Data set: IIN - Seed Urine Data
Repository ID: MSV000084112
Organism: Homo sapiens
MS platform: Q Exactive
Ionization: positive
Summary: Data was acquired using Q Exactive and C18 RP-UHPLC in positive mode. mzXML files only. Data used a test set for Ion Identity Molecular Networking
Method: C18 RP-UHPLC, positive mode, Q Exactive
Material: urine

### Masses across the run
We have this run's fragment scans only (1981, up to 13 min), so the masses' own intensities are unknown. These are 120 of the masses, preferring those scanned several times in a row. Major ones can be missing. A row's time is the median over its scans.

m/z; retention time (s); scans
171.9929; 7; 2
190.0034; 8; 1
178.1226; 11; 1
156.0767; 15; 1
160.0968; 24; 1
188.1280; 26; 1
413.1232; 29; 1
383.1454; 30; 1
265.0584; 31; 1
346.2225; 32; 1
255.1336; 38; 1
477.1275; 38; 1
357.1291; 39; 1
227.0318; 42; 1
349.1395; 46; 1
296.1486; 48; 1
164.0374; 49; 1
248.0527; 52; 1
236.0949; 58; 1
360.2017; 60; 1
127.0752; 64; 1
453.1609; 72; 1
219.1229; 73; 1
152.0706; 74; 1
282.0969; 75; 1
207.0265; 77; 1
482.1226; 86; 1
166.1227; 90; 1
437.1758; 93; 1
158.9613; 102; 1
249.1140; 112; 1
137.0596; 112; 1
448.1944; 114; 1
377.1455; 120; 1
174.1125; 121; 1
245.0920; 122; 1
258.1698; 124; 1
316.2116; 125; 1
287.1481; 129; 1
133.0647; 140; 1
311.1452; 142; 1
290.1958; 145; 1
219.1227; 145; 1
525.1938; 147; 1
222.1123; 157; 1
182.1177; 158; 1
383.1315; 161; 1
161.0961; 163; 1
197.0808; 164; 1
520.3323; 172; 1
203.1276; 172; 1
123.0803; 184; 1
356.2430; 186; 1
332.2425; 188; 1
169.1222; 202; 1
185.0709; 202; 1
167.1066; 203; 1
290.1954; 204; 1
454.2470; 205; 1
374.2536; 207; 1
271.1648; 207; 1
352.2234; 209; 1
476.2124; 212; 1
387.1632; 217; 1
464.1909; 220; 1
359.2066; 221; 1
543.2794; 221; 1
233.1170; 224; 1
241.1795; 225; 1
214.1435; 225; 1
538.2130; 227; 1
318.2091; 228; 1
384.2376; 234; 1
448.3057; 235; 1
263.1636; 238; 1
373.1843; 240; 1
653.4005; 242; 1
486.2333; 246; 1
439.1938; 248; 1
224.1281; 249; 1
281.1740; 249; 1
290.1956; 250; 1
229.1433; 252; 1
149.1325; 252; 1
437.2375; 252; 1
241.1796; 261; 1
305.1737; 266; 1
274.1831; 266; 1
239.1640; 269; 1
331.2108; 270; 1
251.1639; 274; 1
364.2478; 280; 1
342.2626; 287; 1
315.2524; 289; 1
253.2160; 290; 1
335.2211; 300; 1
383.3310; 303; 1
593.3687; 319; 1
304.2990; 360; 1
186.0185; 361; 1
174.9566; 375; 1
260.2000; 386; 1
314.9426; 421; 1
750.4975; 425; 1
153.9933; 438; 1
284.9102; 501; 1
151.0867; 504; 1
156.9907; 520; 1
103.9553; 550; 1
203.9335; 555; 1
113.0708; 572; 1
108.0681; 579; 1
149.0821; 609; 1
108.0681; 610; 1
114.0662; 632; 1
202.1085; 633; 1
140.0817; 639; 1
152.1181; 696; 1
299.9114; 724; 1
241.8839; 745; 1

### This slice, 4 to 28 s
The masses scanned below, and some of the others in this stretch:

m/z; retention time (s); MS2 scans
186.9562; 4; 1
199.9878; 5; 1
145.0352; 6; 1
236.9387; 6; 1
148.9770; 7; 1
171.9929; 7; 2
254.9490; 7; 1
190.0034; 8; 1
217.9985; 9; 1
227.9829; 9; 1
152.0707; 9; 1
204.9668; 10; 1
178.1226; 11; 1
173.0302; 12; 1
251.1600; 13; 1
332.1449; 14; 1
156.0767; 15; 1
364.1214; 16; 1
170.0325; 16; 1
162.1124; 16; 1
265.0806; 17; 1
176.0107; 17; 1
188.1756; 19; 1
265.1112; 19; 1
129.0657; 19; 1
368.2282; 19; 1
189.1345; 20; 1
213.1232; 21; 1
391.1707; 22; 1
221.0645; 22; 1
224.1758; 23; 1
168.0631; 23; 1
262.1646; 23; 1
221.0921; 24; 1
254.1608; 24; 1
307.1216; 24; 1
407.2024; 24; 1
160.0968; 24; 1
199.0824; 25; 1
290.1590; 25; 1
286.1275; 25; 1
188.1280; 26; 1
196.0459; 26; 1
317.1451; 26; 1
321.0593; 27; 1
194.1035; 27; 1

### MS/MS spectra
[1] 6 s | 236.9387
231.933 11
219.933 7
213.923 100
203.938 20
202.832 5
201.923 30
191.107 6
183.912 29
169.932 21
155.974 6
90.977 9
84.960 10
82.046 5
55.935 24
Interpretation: Likely inorganic or metal-containing ion.

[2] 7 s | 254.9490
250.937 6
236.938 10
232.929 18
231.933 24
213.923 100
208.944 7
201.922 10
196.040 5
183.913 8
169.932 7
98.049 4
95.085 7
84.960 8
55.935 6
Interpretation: Likely inorganic or metal-containing ion.

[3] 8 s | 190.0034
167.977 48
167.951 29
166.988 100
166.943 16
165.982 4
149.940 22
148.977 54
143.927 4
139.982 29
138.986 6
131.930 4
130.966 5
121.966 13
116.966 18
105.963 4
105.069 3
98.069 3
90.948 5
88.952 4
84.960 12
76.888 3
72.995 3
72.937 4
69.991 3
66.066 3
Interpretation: Likely inorganic or metal-containing ion.

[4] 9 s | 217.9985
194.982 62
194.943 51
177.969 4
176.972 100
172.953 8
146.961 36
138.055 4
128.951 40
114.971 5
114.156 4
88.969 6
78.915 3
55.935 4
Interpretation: Likely inorganic or metal-containing ion.

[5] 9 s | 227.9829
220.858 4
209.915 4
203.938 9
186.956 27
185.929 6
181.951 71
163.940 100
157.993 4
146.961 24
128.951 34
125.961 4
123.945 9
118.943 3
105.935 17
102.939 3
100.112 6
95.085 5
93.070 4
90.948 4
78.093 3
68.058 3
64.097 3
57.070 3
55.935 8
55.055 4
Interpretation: Likely inorganic or metal-containing ion.

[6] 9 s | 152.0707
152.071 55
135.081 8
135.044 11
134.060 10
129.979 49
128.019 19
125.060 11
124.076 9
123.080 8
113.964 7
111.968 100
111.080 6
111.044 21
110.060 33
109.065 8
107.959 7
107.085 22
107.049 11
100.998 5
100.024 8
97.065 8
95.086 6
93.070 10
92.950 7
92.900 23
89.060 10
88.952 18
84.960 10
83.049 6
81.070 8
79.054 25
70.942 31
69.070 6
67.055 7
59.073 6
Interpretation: C8H10NO2+; most likely C8H9NO2 as [M+H]+. No structure assigned.

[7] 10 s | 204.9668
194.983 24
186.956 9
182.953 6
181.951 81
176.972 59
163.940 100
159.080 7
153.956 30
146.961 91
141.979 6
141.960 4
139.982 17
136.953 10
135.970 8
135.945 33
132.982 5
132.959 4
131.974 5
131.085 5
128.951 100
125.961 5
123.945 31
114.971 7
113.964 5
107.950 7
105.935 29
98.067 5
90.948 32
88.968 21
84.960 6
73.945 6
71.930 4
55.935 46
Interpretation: Likely inorganic or metal-containing ion.

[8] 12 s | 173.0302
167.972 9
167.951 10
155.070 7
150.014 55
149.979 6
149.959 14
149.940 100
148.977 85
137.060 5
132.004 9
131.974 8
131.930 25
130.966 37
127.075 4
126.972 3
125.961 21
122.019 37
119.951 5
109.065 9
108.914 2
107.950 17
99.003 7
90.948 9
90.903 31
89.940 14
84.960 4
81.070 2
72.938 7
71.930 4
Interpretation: Likely inorganic or metal-containing ion.

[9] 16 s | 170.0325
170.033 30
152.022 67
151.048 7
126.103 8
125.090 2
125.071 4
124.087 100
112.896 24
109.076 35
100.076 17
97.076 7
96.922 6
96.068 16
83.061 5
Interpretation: Composition C4H9KN3O2+; not identified further. Another ion of the same compound would help confirm this. Some main peaks are unassigned, so the spectrum may be mixed.

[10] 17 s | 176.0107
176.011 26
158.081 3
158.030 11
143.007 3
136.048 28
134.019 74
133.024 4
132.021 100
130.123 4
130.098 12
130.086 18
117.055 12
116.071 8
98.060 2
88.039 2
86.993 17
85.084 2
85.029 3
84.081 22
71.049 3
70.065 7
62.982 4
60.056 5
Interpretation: Best ion formula, uncertain: C7H7KNO2+. Another ion of the same compound would help confirm this. Some main peaks are unassigned, so the spectrum may be mixed.

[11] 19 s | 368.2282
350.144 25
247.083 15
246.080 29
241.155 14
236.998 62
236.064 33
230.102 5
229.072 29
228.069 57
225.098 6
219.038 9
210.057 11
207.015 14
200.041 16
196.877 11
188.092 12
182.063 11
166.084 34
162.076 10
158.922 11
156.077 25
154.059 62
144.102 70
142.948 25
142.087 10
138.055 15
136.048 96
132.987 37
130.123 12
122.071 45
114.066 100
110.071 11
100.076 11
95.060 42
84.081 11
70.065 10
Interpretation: Small ions: 156.077 C6H10N3O2+, 144.102 C7H14NO2+, 142.087 C7H12NO2+, 138.055 C7H8NO2+, 130.123 C7H16NO+, 122.071 C6H8N3+, 114.066 C4H8N3O+, 110.071 C5H8N3+, 100.076 C5H10NO+, 95.060 C5H7N2+, 84.081 C5H10N+, 70.065 C4H8N+.

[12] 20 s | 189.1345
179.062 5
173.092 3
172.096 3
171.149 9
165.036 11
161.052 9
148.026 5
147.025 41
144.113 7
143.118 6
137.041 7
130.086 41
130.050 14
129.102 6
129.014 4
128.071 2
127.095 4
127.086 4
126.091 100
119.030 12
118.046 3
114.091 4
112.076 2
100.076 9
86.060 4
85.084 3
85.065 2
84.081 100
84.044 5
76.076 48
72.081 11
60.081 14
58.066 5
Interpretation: Composition C7H17N4O2+; not identified further.
Peaks: 58.066 C3H8N+ | 60.081 C3H10N+ | 72.081 C4H10N+ | 76.076 C3H10NO+ | 84.044 C4H6NO+ | 84.081 C5H10N+ | 100.076 C5H10NO+ | 114.091 C6H12NO+ | 127.086 C6H11N2O+ | 129.102 C6H13N2O+ | 130.086 C6H12NO2+ | 144.113 C6H14N3O+

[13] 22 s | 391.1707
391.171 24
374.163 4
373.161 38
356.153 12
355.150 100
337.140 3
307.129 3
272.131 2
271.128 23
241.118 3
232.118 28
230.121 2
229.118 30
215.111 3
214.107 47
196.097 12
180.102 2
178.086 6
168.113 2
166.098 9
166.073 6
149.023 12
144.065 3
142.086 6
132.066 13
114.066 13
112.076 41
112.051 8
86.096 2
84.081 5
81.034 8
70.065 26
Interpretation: C16H27N2O9+; most likely C16H26N2O9 as [M+H]+. No structure assigned.
Peaks: 70.065 C4H8N+ | 81.034 C5H5O+ | 84.081 C5H10N+ | 112.076 C6H10NO+ | 132.066 C5H10NO3+ | 142.086 C7H12NO2+ | 149.023 C8H5O3+ | 178.086 C10H12NO2+ | 196.097 C10H14NO3+ | 214.107 C10H16NO4+ | 229.118 C10H17N2O4+ | 232.118 C10H18NO5+ | 271.128 C12H19N2O5+ | 355.150 C16H23N2O7+ | 373.161 C16H25N2O8+ | 391.171 C16H27N2O9+ precursor
Chance of each structure for C16H26N2O9 [M+H]+: O=C(CN1CCCC1C(=O)N1CC(O)CC1C(=O)O)C(O)C(O)C(O)CO (in silico): 15% | none of these: 85%

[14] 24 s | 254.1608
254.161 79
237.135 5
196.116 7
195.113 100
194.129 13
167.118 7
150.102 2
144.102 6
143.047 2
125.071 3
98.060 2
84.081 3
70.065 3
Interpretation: Composition C11H20N5O2+; not identified further.
Peaks: 144.102 C7H14NO2+ | 167.118 C9H15N2O+ | 194.129 C10H16N3O+ | 195.113 C10H15N2O2+ | 237.135 C11H17N4O2+ | 254.161 C11H20N5O2+ precursor

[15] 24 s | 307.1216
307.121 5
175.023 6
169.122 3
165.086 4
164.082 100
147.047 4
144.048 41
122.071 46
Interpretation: C14H19N4O2S+; most likely C14H19N4O2S as [M]+. No structure assigned.
Peaks: 122.071 C6H8N3+ | 144.048 C6H10NOS+ | 164.082 C8H10N3O+ | 307.121 C14H19N4O2S+ precursor
Chance of each structure for C14H19N4O2S [M]+: CC(=O)Nc1nc(C)ncc1C[n+]1csc(CCO)c1C (in silico): 20% | CC(=O)OCCc1sc[n+](Cc2cnc(C)nc2N)c1C: 9% | CC(=O)Nc1ccc(C[n+]2csc(CCO)c2C)c(N)n1: 3% | none of these: 68%

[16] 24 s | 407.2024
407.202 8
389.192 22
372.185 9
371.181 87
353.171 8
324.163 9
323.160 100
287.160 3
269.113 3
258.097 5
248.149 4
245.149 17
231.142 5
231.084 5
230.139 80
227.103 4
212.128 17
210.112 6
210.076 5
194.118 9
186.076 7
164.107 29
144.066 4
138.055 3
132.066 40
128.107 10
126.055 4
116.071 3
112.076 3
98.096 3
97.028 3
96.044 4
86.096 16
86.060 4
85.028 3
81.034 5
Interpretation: C17H31N2O9+; most likely C17H30N2O9 as [M+H]+. No structure assigned. Class: Carboxylic acids and derivatives.
Peaks: 81.034 C5H5O+ | 86.096 C5H12N+ | 126.055 C6H8NO2+ | 128.107 C7H14NO+ | 132.066 C5H10NO3+ | 164.107 C10H14NO+ | 186.076 C8H12NO4+ | 194.118 C11H16NO2+ | 210.076 C10H12NO4+ | 210.112 C11H16NO3+ | 212.128 C11H18NO3+ | 227.103 C10H15N2O4+ | 230.139 C11H20NO4+ | 245.149 C11H21N2O4+ | 248.149 C11H22NO5+ | 258.097 C11H16NO6+ | 323.160 C16H23N2O5+ | 353.171 C17H25N2O6+ | 371.181 C17H27N2O7+ | 389.192 C17H29N2O8+ | 407.202 C17H31N2O9+ precursor

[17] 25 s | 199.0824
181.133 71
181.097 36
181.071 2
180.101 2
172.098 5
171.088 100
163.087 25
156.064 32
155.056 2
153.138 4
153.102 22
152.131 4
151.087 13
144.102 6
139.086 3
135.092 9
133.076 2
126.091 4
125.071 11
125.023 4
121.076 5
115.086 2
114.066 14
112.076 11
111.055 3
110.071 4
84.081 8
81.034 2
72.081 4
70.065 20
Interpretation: C7H11N4O3+; most likely C7H10N4O3 as [M+H]+. No structure assigned.
Peaks: 70.065 C4H8N+ | 84.081 C5H10N+ | 112.076 C6H10NO+ | 114.066 C4H8N3O+ | 125.071 C6H9N2O+ | 156.064 C5H8N4O2+• | 171.088 C6H11N4O2+
Chance of each structure for C7H10N4O3 [M+H]+: 6-Amino-5-formamido-1,3-dimethyluracil, Cn1c(N)c(NC=O)c(=O)n(C)c1=O: 10% | 6-Amino-5-(N-methylformylamino)-1-methyluracil, CN(C=O)c1c(N)n(C)c(=O)[nH]c1=O: 6% | none of these: 84%

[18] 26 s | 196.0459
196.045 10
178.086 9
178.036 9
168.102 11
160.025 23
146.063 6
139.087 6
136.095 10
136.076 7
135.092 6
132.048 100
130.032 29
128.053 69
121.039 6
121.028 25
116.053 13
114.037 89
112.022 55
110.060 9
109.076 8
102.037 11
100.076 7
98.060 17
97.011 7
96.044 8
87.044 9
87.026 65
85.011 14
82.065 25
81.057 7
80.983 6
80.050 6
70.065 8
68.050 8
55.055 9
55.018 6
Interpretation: C6H14NO2S2+; most likely C6H13NO2S2 as [M+H]+. No structure assigned.
Peaks: 55.018 C3H3O+ | 55.055 C4H7+ | 68.050 C4H6N+ | 70.065 C4H8N+ | 80.050 C5H6N+ | 80.983 CH5S2+ | 82.065 C5H8N+ | 85.011 C4H5S+ | 87.026 C4H7S+ | 87.044 C4H7O2+ | 96.044 C5H6NO+ | 97.011 C5H5S+ | 98.060 C5H8NO+ | 100.076 C5H10NO+ | 102.037 C4H8NS+ | 110.060 C6H8NO+ | 112.022 C5H6NS+ | 114.037 C5H8NS+ | 116.053 C5H10NS+ | 128.053 C6H10NS+ | 130.032 C5H8NOS+ | 132.048 C5H10NOS+ | 146.063 C6H12NOS+ | 160.025 C6H10NS2+ | 178.036 C6H12NOS2+ | 196.045 C6H14NO2S2+ precursor

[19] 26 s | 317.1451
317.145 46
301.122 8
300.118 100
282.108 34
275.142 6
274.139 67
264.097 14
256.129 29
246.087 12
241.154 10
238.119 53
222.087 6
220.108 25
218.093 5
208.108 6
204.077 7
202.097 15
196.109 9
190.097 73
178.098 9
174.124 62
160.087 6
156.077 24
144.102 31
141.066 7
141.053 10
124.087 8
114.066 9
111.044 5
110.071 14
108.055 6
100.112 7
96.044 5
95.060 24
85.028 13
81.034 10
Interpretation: C12H21N4O6+; most likely C12H20N4O6 as [M+H]+. No structure assigned.
Peaks: 81.034 C5H5O+ | 85.028 C4H5O2+ | 95.060 C5H7N2+ | 96.044 C5H6NO+ | 100.112 C6H14N+ | 108.055 C5H6N3+ | 110.071 C5H8N3+ | 111.044 C6H7O2+ | 114.066 C4H8N3O+ | 124.087 C6H10N3+ | 141.066 C6H9N2O2+ | 144.102 C7H14NO2+ | 156.077 C6H10N3O2+ | 160.087 C9H10N3+ | 174.124 C7H16N3O2+ | 178.098 C9H12N3O+ | 190.097 C10H12N3O+ | 196.109 C9H14N3O2+ | 202.097 C11H12N3O+ | 204.077 C10H10N3O2+ | 208.108 C10H14N3O2+ | 218.093 C11H12N3O2+ | 220.108 C11H14N3O2+ | 222.087 C10H12N3O3+ | 238.119 C11H16N3O3+ | 246.087 C12H12N3O3+ | 256.129 C11H18N3O4+ | 264.097 C12H14N3O4+ | 274.139 C11H20N3O5+ | 282.108 C12H16N3O5+ | 300.118 C12H18N3O6+ | 317.145 C12H21N4O6+ precursor

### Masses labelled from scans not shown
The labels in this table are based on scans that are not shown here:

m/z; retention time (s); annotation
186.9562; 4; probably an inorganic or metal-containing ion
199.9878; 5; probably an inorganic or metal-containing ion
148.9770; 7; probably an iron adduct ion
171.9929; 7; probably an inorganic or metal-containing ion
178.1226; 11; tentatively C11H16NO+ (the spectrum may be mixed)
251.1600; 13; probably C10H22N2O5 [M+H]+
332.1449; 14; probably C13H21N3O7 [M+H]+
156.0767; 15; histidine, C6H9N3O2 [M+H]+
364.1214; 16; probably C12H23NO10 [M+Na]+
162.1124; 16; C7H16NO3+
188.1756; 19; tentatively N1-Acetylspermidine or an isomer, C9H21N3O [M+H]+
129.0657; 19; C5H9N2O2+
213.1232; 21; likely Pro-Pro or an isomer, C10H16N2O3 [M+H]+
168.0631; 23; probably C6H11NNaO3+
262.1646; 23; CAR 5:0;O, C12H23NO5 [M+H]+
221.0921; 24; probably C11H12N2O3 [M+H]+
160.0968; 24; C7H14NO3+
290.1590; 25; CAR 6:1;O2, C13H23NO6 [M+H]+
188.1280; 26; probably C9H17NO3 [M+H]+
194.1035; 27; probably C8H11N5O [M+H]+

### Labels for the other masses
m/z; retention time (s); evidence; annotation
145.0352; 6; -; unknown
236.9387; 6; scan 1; probably an inorganic or metal-containing ion
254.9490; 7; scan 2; probably an inorganic or metal-containing ion
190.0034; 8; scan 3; probably an inorganic or metal-containing ion
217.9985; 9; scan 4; probably an inorganic or metal-containing ion
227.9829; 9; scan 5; probably an inorganic or metal-containing ion
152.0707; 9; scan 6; probably C8H9NO2 [M+H]+
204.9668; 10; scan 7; probably an inorganic or metal-containing ion
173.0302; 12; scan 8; probably an inorganic or metal-containing ion
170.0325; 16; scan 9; probably C4H9KN3O2+ (the spectrum may be mixed)
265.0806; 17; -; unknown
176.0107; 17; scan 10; tentatively C7H7KNO2+ (the spectrum may be mixed)
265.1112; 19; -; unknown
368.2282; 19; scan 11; unknown
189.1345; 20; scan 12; C7H17N4O2+
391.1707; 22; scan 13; probably C16H26N2O9 [M+H]+
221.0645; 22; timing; probably [M+Na]+ of the molecule that gives 199.0824 (C7H10N4O3)
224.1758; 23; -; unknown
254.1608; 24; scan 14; C11H20N5O2+
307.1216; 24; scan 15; probably C14H19N4O2S [M]+
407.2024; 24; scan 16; probably C17H30N2O9 [M+H]+
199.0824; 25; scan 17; probably C7H10N4O3 [M+H]+
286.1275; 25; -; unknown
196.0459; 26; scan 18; probably C6H13NO2S2 [M+H]+
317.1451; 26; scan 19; probably C12H20N4O6 [M+H]+
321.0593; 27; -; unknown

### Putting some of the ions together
- At 25 s, 2 masses probably come from one molecule, C7H10N4O3: 199.0824 [M+H]+ and 221.0645 [M+Na]+.